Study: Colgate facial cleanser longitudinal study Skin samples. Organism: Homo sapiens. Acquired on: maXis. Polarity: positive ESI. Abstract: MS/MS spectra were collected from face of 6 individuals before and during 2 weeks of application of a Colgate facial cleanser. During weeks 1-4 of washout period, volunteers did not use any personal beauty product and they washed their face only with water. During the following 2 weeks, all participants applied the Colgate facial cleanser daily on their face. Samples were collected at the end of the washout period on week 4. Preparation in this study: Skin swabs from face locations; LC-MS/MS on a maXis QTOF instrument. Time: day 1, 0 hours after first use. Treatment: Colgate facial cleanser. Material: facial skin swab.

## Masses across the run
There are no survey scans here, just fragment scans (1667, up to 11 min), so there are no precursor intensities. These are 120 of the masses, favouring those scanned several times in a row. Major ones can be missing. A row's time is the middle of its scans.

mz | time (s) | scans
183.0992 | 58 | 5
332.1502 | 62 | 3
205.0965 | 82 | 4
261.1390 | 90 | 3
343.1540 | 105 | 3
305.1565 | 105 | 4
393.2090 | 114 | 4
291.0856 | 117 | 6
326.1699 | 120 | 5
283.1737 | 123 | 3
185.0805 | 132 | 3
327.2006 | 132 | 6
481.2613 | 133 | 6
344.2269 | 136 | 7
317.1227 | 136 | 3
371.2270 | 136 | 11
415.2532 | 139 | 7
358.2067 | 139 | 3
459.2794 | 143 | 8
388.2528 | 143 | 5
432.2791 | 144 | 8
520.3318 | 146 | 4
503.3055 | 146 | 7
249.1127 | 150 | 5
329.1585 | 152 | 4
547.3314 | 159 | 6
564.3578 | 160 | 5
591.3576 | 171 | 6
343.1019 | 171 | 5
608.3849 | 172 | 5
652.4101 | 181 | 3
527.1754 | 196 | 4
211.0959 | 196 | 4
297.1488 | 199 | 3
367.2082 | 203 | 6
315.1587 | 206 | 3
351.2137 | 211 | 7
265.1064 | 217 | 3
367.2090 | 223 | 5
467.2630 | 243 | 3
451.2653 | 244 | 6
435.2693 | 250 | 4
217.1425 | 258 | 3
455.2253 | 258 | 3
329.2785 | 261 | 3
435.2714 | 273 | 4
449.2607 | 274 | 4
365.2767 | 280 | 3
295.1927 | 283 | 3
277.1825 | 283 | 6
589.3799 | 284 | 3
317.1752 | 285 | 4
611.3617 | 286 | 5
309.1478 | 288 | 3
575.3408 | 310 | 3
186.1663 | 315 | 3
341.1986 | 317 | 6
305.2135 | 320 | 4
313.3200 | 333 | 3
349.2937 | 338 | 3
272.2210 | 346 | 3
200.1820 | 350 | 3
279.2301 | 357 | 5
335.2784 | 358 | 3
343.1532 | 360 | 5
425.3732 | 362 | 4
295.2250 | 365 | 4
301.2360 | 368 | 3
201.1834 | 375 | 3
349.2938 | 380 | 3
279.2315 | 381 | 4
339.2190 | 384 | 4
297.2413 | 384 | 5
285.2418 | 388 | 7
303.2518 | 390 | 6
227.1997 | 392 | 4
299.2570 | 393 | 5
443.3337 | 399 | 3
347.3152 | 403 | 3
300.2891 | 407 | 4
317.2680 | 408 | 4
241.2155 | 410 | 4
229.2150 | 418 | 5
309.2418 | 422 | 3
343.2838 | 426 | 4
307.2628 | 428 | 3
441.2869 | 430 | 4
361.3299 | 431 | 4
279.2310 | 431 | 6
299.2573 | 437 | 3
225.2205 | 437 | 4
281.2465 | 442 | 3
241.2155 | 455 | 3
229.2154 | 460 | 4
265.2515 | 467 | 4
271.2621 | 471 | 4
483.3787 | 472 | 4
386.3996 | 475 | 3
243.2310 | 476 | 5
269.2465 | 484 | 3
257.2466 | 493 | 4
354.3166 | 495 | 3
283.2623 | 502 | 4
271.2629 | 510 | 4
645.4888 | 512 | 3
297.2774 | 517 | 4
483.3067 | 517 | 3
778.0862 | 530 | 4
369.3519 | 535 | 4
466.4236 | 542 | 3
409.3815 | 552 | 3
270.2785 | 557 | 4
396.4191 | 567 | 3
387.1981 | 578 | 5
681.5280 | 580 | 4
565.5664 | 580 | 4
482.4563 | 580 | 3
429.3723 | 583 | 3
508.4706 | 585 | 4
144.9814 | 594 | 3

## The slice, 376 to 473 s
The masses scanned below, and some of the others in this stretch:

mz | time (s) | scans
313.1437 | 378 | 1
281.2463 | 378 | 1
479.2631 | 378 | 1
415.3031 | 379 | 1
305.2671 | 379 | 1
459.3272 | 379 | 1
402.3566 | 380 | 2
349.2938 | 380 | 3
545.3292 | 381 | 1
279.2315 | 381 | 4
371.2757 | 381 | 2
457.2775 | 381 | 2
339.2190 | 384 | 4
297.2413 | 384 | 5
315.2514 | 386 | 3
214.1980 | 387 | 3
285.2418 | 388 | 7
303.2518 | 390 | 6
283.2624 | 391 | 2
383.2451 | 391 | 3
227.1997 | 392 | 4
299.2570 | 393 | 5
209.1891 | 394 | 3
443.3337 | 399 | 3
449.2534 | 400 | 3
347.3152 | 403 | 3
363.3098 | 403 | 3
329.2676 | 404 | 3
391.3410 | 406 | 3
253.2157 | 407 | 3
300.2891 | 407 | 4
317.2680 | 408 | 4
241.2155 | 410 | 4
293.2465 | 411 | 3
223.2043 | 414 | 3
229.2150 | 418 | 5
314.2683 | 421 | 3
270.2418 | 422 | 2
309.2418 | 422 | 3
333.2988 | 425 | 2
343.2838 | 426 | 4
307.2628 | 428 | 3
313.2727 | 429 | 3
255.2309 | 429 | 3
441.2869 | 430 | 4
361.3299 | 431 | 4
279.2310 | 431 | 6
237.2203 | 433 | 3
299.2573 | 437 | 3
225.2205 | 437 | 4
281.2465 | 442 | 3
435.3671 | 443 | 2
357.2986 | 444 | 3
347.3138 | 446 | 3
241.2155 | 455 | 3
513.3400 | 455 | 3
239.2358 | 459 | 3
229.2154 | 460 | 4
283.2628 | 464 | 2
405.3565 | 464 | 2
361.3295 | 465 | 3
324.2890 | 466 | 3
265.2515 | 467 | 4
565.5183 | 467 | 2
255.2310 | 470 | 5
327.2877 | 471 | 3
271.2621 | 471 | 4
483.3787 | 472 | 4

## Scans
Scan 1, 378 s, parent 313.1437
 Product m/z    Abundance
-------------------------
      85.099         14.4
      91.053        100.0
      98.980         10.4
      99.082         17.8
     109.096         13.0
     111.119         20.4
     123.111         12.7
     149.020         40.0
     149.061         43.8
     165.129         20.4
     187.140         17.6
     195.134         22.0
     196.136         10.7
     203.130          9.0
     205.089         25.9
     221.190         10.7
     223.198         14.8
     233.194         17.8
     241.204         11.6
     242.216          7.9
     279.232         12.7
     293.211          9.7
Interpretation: Best ion formula, uncertain: C19H21O4+. Some main peaks are unassigned, so the spectrum may be mixed.

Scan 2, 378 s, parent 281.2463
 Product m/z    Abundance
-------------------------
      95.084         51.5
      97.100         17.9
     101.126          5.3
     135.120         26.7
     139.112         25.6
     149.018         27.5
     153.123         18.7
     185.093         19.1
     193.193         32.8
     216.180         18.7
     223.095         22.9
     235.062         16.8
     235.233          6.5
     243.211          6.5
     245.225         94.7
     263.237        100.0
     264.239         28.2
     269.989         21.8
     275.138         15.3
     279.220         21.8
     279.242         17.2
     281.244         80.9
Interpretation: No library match. Ranked ion formulas (unconfirmed): C18H33O2+, score 0.89. If right, neutral C18H32O2, [M+H]+. Under C18H33O2+: fragment formulas: 263.237 C18H31O+, 245.225 C18H29+, 139.112 C9H15O+, 95.084 C7H11+. Losses from the precursor: H2O to 263.237, 2 H2O to 245.225.

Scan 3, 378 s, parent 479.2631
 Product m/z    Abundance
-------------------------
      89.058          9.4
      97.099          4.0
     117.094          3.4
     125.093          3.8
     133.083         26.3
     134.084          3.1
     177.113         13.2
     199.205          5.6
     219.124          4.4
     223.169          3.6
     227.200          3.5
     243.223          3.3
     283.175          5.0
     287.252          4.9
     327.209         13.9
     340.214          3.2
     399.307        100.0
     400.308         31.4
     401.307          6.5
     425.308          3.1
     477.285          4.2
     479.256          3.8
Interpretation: Best ion formula, uncertain: C21H44NaO8S+. (p = 0.58). Class: Organic sulfuric acids and derivatives.
Chance of each structure for C21H44O8S [M+Na]+: CCCCCCCCCCCCCOCCOCCOCCOCCOS(=O)(=O)O, p=0.38; none of these, p=0.62
Annotated peaks: 89.058 C4H9O2+; 177.113 C8H17O4+; 199.205 C13H27O+; 219.124 C10H19O5+; 283.175 C12H27O7+ (loss of C9H17NaOS); 399.307 C21H44NaO5+ (loss of SO3)

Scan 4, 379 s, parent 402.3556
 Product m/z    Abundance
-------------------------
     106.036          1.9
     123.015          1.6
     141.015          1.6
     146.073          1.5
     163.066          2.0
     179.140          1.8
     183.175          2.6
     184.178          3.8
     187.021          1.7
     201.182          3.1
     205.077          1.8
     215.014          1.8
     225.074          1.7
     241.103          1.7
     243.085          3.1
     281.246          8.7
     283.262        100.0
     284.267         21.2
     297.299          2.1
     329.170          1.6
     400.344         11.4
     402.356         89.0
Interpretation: [M]+ of C23H48NO4; a weak lead is 2-hexadecanoyloxyethyl-bis(2-hydroxyethyl)-methylazanium, CCCCCCCCCCCCCCCC(=O)OCC[N+](C)(CCO)CCO or something close to it. A better scan would help confirm this. (p = 0.64).
Annotated peaks: 283.262 C18H35O2+ (loss of C5H13NO2); 402.356 precursor

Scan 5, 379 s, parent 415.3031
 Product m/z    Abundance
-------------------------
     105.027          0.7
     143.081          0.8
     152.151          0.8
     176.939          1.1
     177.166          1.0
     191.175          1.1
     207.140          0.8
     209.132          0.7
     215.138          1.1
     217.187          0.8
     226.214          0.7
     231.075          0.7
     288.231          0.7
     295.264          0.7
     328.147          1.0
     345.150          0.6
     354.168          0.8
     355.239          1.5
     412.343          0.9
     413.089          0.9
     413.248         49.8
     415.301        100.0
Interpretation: Best ion formula, uncertain: C21H44NaO6+. This ion alone may not settle the call.

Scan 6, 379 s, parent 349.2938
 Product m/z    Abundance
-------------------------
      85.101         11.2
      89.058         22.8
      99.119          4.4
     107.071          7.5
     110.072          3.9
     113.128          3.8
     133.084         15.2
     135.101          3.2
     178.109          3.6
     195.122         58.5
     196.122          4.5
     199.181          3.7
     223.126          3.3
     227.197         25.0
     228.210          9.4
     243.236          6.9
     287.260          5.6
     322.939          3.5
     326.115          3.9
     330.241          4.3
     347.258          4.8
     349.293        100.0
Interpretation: Best ion formula, uncertain: C19H41O5+.

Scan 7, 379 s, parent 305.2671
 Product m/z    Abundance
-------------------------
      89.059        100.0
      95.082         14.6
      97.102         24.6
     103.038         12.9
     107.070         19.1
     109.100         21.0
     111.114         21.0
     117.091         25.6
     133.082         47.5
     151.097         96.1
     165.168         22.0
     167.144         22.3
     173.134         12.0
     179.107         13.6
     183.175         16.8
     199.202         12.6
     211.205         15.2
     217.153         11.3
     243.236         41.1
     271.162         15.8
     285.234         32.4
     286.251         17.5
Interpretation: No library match. No confident formula. By mass alone: 107.070 C4H11O3+, 103.038 C4H7O3+, 97.102 C7H13+, 89.059 C4H9O2+.

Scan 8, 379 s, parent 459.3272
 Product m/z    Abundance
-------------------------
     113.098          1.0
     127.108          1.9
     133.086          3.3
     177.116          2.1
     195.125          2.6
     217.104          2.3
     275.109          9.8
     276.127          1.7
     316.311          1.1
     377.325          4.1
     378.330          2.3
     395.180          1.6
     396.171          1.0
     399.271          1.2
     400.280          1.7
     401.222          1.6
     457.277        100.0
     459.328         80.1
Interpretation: Best ion formula, uncertain: C23H48NaO7+. This ion alone may not settle the call.

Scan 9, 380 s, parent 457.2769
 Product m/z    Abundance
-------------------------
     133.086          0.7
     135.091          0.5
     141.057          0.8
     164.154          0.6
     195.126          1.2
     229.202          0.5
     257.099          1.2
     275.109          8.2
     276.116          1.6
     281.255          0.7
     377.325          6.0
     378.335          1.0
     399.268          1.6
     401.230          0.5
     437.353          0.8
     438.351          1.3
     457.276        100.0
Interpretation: C22H42NaO8+; most likely C22H42O8 as [M+Na]+. No structure assigned. A better scan would help confirm this. (p = 0.73).
Chance of each structure for C22H42O8 [M+Na]+: CCCCCCCCCCCC(=O)OCC(O)C1OCC(OCCO)C1OCCO, p=0.35; none of these, p=0.65
Annotated peaks: 133.086 C6H13O3+; 257.099 C10H18NaO6+; 275.109 C10H20NaO7+ (loss of C12H22O); 399.268 C20H40NaO6+ (loss of C2H2O2); 457.276 precursor

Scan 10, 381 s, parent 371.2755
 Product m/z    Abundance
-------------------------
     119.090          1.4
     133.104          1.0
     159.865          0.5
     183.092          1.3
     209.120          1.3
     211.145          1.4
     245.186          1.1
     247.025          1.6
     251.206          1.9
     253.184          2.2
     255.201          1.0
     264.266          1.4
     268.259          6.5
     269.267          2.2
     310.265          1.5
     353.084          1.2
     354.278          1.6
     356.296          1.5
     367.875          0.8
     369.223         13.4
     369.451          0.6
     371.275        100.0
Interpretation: Best ion formula, uncertain: C19H40NaO5+. This ion alone may not settle the call.

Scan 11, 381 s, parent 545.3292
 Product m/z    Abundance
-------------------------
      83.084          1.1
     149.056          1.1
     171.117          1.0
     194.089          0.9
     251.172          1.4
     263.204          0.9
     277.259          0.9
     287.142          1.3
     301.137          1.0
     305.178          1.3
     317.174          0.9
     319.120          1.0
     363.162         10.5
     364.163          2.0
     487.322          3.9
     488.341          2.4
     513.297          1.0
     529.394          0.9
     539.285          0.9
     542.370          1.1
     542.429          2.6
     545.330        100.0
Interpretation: [M+Na]+ of C26H50O10; a weak lead is polysorbate 20, CCCCCCCCCCCC(=O)OCCOCC(OCCO)C1OCC(OCCO)C1OCCO or something close to it. A better scan would help confirm this. (p = 0.66).
Annotated peaks: 83.084 C6H11+; 171.117 C13H15+; 545.330 precursor

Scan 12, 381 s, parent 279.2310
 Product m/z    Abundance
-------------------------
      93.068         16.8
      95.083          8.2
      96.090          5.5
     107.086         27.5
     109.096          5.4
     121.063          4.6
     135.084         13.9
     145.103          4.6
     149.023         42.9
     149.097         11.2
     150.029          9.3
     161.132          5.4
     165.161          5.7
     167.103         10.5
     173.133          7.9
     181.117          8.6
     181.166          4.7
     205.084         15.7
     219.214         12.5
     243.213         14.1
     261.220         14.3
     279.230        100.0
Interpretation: Ion formula C18H31O2+; adduct and structure open.

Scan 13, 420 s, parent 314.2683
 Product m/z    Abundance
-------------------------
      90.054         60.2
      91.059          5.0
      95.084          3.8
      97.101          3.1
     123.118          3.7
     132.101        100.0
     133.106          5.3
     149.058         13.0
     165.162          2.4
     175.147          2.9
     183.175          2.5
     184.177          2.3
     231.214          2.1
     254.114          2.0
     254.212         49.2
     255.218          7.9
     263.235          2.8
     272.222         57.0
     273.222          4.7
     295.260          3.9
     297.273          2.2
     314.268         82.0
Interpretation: C18H36NO3+; most likely C18H35NO3 as [M+H]+. No structure assigned. (p = 0.98). Class: Carboxylic acids and derivatives.
Chance of each structure for C18H35NO3 [M+H]+: propan-2-yl 2-[dodecanoyl(methyl)amino]acetate, CCCCCCCCCCCC(=O)N(C)CC(=O)OC(C)C, p=0.16; none of these, p=0.84
Annotated peaks: 90.054 C3H8NO2+; 132.101 C6H14NO2+ (loss of C12H22O); 254.212 C15H28NO2+ (loss of C3H8O); 272.222 C15H30NO3+ (loss of C3H6); 314.268 precursor

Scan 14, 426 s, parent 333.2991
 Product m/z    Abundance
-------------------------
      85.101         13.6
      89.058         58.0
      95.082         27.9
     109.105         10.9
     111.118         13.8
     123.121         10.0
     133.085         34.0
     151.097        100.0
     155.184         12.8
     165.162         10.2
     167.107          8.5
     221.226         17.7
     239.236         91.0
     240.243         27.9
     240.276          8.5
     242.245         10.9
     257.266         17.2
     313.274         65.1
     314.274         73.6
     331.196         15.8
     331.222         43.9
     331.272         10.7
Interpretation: C19H41O4+; most likely C19H40O4 as [M+H]+. No structure assigned. (p = 0.96). Class: Organooxygen compounds.
Chance of each structure for C19H40O4 [M+H]+: 2-[2-(2-tridecoxyethoxy)ethoxy]ethanol, CCCCCCCCCCCCCOCCOCCOCCO, p=0.41; 2-[2-[2-(11-methyldodecoxy)ethoxy]ethoxy]ethanol, CC(C)CCCCCCCCCCOCCOCCOCCO, p=0.10; none of these, p=0.49
Annotated peaks: 85.101 C6H13+; 111.118 C8H15+; 151.097 C6H15O4+ (loss of C13H26); 165.162 C12H21+; 221.226 C16H29+; 239.236 C16H31O+

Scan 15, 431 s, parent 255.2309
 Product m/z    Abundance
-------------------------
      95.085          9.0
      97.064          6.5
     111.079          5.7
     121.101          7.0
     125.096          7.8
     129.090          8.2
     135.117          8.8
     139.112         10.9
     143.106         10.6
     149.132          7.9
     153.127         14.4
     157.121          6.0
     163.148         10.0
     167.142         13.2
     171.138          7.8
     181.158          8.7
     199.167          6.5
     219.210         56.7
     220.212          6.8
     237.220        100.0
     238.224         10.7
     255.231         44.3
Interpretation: Ion formula C16H31O2+; adduct and structure open. (p = 1.00).
Annotated peaks: 95.085 C7H11+ (loss of C9H20O2); 97.064 C6H9O+ (loss of C10H22O); 121.101 C9H13+; 125.096 C8H13O+ (loss of C8H18O); 129.090 C7H13O2+ (loss of C9H18); 135.117 C10H15+; 139.112 C9H15O+ (loss of C7H16O); 143.106 C8H15O2+ (loss of C8H16); 153.127 C10H17O+ (loss of C6H14O); 157.121 C9H17O2+ (loss of C7H14); 167.142 C11H19O+ (loss of C5H12O); 171.138 C10H19O2+ (loss of C6H12); 181.158 C12H21O+ (loss of C4H10O); 219.210 C16H27+ (loss of 2 H2O); 237.220 C16H29O+ (loss of H2O); 255.231 precursor

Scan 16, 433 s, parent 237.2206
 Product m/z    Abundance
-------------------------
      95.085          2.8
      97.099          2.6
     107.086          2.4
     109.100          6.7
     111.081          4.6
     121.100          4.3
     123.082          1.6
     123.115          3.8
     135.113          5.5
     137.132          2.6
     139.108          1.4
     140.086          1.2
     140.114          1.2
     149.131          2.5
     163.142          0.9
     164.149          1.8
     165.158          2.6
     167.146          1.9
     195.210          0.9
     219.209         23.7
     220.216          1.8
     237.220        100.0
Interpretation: Ion formula C16H29O+; adduct and structure open. (p = 1.00).
Annotated peaks: 95.085 C7H11+ (loss of C9H18O); 107.086 C8H11+ (loss of C8H18O); 111.081 C7H11O+ (loss of C9H18); 121.100 C9H13+ (loss of C7H16O); 137.132 C10H17+ (loss of C6H12O); 149.131 C11H17+ (loss of C5H12O); 219.209 C16H27+ (loss of H2O); 237.220 precursor

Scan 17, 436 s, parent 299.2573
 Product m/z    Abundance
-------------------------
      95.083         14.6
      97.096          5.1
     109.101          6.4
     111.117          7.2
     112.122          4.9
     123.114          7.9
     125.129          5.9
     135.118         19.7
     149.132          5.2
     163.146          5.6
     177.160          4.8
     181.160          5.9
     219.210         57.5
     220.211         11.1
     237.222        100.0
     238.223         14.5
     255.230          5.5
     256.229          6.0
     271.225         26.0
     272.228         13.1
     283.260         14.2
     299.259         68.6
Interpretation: Ion formula C18H35O3+; adduct and structure open. (p = 1.00).
Annotated peaks: 109.101 C8H13+ (loss of C10H22O3); 111.117 C8H15+ (loss of C10H20O3); 135.118 C10H15+; 149.132 C11H17+; 219.210 C16H27+; 237.222 C16H29O+ (loss of C2H6O2); 255.230 C16H31O2+ (loss of C2H4O); 271.225 C16H31O3+ (loss of C2H4); 299.259 precursor

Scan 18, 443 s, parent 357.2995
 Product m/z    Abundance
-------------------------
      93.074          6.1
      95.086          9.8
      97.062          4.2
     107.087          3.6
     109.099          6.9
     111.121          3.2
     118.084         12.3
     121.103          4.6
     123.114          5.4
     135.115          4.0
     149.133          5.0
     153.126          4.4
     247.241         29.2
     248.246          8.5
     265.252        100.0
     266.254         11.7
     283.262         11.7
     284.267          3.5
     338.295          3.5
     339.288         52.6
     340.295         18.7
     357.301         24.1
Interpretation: C21H41O4+; most likely C21H40O4 as [M+H]+. No structure assigned. (p = 0.97). Class: Glycerolipids.
Annotated peaks: 95.086 C7H11+; 149.133 C11H17+; 247.241 C18H31+; 265.252 C18H33O+ (loss of C3H8O3); 283.262 C18H35O2+ (loss of C3H6O2); 339.288 C21H39O3+ (loss of H2O); 357.301 precursor

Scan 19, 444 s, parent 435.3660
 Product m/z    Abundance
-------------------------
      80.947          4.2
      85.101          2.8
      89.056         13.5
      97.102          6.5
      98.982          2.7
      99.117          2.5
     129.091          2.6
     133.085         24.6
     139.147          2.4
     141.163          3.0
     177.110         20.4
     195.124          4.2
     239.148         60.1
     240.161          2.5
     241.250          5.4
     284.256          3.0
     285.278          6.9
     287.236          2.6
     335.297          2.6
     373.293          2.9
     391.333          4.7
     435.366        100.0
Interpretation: C24H51O6+; most likely C24H50O6 as [M+H]+. No structure assigned. (p = 0.94). Class: Organooxygen compounds.
Chance of each structure for C24H50O6 [M+H]+: CCCCCCCCCCCCCCOCCOCCOCCOCCOCCO, p=0.47; none of these, p=0.53
Annotated peaks: 85.101 C6H13+; 97.102 C7H13+; 99.117 C7H15+; 129.091 C7H13O2+; 141.163 C10H21+; 239.148 C10H23O6+ (loss of C14H28); 241.250 C16H33O+ (loss of C8H18O5); 285.278 C18H37O2+ (loss of C6H14O4); 373.293 C21H41O5+; 435.366 precursor

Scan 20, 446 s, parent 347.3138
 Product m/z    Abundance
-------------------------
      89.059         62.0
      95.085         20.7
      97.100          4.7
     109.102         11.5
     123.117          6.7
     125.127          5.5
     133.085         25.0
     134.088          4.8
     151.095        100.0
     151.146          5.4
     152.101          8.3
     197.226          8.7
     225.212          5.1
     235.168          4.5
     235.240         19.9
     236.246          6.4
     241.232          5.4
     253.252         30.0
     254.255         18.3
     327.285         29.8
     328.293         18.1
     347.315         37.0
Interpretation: C20H43O4+; most likely C20H42O4 as [M+H]+. No structure assigned. (p = 0.94). Class: Organooxygen compounds.
Chance of each structure for C20H42O4 [M+H]+: 2-[2-(2-tetradecoxyethoxy)ethoxy]ethanol, CCCCCCCCCCCCCCOCCOCCOCCO, p=0.59; none of these, p=0.41
Annotated peaks: 95.085 C7H11+; 97.100 C7H13+; 109.102 C8H13+; 123.117 C9H15+; 151.095 C6H15O4+ (loss of C14H28); 197.226 C14H29+ (loss of C6H14O4); 235.240 C17H31+; 253.252 C17H33O+; 347.315 precursor

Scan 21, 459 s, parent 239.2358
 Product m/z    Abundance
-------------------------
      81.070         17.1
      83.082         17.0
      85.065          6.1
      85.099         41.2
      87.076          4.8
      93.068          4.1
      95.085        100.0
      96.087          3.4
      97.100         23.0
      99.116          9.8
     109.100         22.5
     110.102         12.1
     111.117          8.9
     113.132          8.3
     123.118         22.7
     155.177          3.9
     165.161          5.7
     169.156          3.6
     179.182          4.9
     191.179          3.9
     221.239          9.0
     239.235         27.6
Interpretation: Ion formula C16H31O+; adduct and structure open. (p = 1.00). Class: Fatty Acyls.
Annotated peaks: 81.070 C6H9+ (loss of C10H22O); 85.065 C5H9O+ (loss of C11H22); 95.085 C7H11+ (loss of C9H20O); 97.100 C7H13+ (loss of C9H18O); 99.116 C7H15+ (loss of C9H16O); 111.117 C8H15+ (loss of C8H16O); 113.132 C8H17+ (loss of C8H14O); 123.118 C9H15+ (loss of C7H16O); 239.235 precursor

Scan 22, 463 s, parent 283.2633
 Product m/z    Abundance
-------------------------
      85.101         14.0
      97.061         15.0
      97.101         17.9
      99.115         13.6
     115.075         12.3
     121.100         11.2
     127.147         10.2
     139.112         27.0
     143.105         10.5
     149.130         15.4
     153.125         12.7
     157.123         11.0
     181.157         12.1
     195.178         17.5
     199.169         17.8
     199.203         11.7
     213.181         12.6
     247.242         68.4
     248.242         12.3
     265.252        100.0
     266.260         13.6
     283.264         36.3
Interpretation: Ion formula C18H35O2+; adduct and structure open. (p = 1.00).
Annotated peaks: 85.101 C6H13+ (loss of C12H22O2); 97.101 C7H13+ (loss of C11H22O2); 115.075 C6H11O2+ (loss of C12H24); 121.100 C9H13+; 127.147 C9H19+ (loss of C9H16O2); 139.112 C9H15O+ (loss of C9H20O); 157.123 C9H17O2+ (loss of C9H18); 199.169 C12H23O2+ (loss of C6H12); 247.242 C18H31+ (loss of 2 H2O); 265.252 C18H33O+ (loss of H2O); 283.264 precursor

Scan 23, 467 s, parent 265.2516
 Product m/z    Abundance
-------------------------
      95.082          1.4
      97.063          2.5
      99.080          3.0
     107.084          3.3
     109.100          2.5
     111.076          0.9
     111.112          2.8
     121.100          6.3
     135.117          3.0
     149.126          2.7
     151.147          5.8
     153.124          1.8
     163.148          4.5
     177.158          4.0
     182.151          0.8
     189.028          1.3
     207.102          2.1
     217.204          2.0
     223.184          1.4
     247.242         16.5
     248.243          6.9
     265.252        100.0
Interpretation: Ion formula C18H33O+; adduct and structure open. Possibly formed in the source. (p = 1.00).
Annotated peaks: 97.063 C6H9O+ (loss of C12H24); 99.080 C6H11O+ (loss of C12H22); 109.100 C8H13+ (loss of C10H20O); 121.100 C9H13+ (loss of C9H20O); 135.117 C10H15+ (loss of C8H18O); 151.147 C11H19+ (loss of C7H14O); 163.148 C12H19+ (loss of C6H14O); 247.242 C18H31+ (loss of H2O); 265.252 precursor

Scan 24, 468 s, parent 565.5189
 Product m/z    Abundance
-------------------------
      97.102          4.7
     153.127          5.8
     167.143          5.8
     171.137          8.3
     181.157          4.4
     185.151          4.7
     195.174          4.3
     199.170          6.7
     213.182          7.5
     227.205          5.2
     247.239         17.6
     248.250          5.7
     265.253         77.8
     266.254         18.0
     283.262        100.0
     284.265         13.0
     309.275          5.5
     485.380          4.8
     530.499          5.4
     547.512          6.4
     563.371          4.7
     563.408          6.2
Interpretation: Ion formula C36H69O4+; adduct and structure open. (p = 1.00).
Annotated peaks: 97.102 C7H13+; 153.127 C10H17O+; 167.143 C11H19O+; 171.137 C10H19O2+; 195.174 C13H23O+; 199.170 C12H23O2+; 265.253 C18H33O+; 283.262 C18H35O2+; 547.512 C36H67O3+ (loss of H2O)

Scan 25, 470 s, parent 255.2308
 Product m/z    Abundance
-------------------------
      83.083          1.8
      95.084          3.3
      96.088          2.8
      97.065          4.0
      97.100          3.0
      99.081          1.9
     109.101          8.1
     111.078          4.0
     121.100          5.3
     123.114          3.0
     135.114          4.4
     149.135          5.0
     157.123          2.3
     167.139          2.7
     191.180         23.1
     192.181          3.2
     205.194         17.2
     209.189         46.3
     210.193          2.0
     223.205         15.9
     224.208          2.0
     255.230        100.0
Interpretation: Ion formula C16H31O2+; adduct and structure open. (p = 1.00). Class: Fatty Acyls.
Annotated peaks: 95.084 C7H11+ (loss of C9H20O2); 97.065 C6H9O+ (loss of C10H22O); 99.081 C6H11O+ (loss of C10H20O); 109.101 C8H13+ (loss of C8H18O2); 121.100 C9H13+; 157.123 C9H17O2+ (loss of C7H14); 191.180 C14H23+; 205.194 C15H25+; 209.189 C14H25O+ (loss of C2H6O); 223.205 C15H27O+ (loss of CH4O); 255.230 precursor

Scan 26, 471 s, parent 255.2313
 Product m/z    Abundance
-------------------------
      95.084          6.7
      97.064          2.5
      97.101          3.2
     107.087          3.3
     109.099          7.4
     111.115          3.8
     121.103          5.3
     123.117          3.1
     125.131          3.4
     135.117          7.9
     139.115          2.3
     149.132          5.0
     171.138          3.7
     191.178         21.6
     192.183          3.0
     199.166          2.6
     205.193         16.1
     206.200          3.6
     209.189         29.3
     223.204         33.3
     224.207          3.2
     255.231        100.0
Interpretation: Ion formula C16H31O2+; adduct and structure open. (p = 1.00). Class: Fatty Acyls.
Annotated peaks: 97.064 C6H9O+ (loss of C10H22O); 97.101 C7H13+ (loss of C9H18O2); 111.115 C8H15+ (loss of C8H16O2); 123.117 C9H15+ (loss of C7H16O2); 125.131 C9H17+ (loss of C7H14O2); 135.117 C10H15+; 171.138 C10H19O2+ (loss of C6H12); 191.178 C14H23+; 205.193 C15H25+; 209.189 C14H25O+ (loss of C2H6O); 223.204 C15H27O+ (loss of CH4O); 255.231 precursor

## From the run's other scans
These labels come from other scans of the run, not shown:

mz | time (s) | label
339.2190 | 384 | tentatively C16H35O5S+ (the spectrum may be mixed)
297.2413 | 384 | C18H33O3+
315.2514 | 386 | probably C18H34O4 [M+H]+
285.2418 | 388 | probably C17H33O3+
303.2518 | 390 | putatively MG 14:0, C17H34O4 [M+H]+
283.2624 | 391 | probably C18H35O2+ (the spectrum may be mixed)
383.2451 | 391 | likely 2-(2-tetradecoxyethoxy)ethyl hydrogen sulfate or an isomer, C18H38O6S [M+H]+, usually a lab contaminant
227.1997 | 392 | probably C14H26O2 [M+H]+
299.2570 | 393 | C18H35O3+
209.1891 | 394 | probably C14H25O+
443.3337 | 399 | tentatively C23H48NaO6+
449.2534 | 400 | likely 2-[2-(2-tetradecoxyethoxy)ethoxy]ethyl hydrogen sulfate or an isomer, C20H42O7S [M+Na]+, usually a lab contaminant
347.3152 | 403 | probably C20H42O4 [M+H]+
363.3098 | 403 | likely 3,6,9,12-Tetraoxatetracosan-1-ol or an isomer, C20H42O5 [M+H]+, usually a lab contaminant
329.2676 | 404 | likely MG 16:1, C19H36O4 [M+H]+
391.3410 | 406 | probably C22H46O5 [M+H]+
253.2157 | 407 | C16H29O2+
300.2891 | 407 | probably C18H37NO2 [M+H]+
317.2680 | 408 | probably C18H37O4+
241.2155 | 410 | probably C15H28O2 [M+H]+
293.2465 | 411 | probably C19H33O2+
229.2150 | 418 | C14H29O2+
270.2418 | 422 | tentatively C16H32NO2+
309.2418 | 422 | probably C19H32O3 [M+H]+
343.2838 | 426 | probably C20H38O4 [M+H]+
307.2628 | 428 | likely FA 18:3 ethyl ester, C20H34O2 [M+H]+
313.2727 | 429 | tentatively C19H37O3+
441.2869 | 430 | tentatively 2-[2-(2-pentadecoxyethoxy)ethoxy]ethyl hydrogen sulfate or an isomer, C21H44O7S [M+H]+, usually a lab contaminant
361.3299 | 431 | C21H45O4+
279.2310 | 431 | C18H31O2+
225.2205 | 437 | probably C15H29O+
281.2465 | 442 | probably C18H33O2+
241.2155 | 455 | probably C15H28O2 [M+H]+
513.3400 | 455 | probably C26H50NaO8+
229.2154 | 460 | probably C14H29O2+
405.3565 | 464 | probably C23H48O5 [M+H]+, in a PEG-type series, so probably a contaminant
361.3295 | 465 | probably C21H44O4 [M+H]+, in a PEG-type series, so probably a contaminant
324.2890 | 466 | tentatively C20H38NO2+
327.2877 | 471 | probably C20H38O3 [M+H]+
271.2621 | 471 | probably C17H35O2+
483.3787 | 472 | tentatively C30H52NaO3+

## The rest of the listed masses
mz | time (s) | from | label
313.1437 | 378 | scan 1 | tentatively C19H21O4+ (the spectrum may be mixed)
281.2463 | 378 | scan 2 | unknown
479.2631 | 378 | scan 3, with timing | tentatively C21H44NaO8S+, though it may just be [M+2Na-H]+ of the molecule that gives 457.2775 (C22H42O8)
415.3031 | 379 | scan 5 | tentatively C21H44NaO6+
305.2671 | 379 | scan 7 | unknown
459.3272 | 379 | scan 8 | tentatively C23H48NaO7+
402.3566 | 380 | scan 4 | tentatively 2-hexadecanoyloxyethyl-bis(2-hydroxyethyl)-methylazanium or an isomer, C23H48NO4 [M]+, usually a lab contaminant
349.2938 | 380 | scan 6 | tentatively C19H41O5+
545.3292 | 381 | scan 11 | tentatively polysorbate 20 or an isomer, C26H50O10 [M+Na]+, usually a lab contaminant
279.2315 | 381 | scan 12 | probably C18H31O2+
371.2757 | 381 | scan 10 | tentatively C19H40NaO5+
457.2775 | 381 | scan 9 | probably C22H42O8 [M+Na]+
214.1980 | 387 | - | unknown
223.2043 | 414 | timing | probably [M+H-H2O]+ of the molecule that gives 241.2155 (C15H28O2)
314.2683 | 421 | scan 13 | probably C18H35NO3 [M+H]+
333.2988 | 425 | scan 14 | probably C19H40O4 [M+H]+
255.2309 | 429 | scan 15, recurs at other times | C16H31O2+ (perhaps background, or a peak's tail)
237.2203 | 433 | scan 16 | C16H29O+
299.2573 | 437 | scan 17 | C18H35O3+
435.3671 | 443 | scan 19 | probably C24H50O6 [M+H]+
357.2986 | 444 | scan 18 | probably C21H40O4 [M+H]+
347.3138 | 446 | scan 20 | probably C20H42O4 [M+H]+
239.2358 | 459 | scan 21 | C16H31O+
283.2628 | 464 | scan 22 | C18H35O2+
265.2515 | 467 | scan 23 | C18H33O+
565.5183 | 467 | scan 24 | C36H69O4+
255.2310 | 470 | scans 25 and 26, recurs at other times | C16H31O2+ (perhaps background, or a peak's tail)

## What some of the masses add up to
- At 410 s, 2 masses probably come from one molecule, C15H28O2: 241.2155 [M+H]+ and 223.2043 [M+H-H2O]+.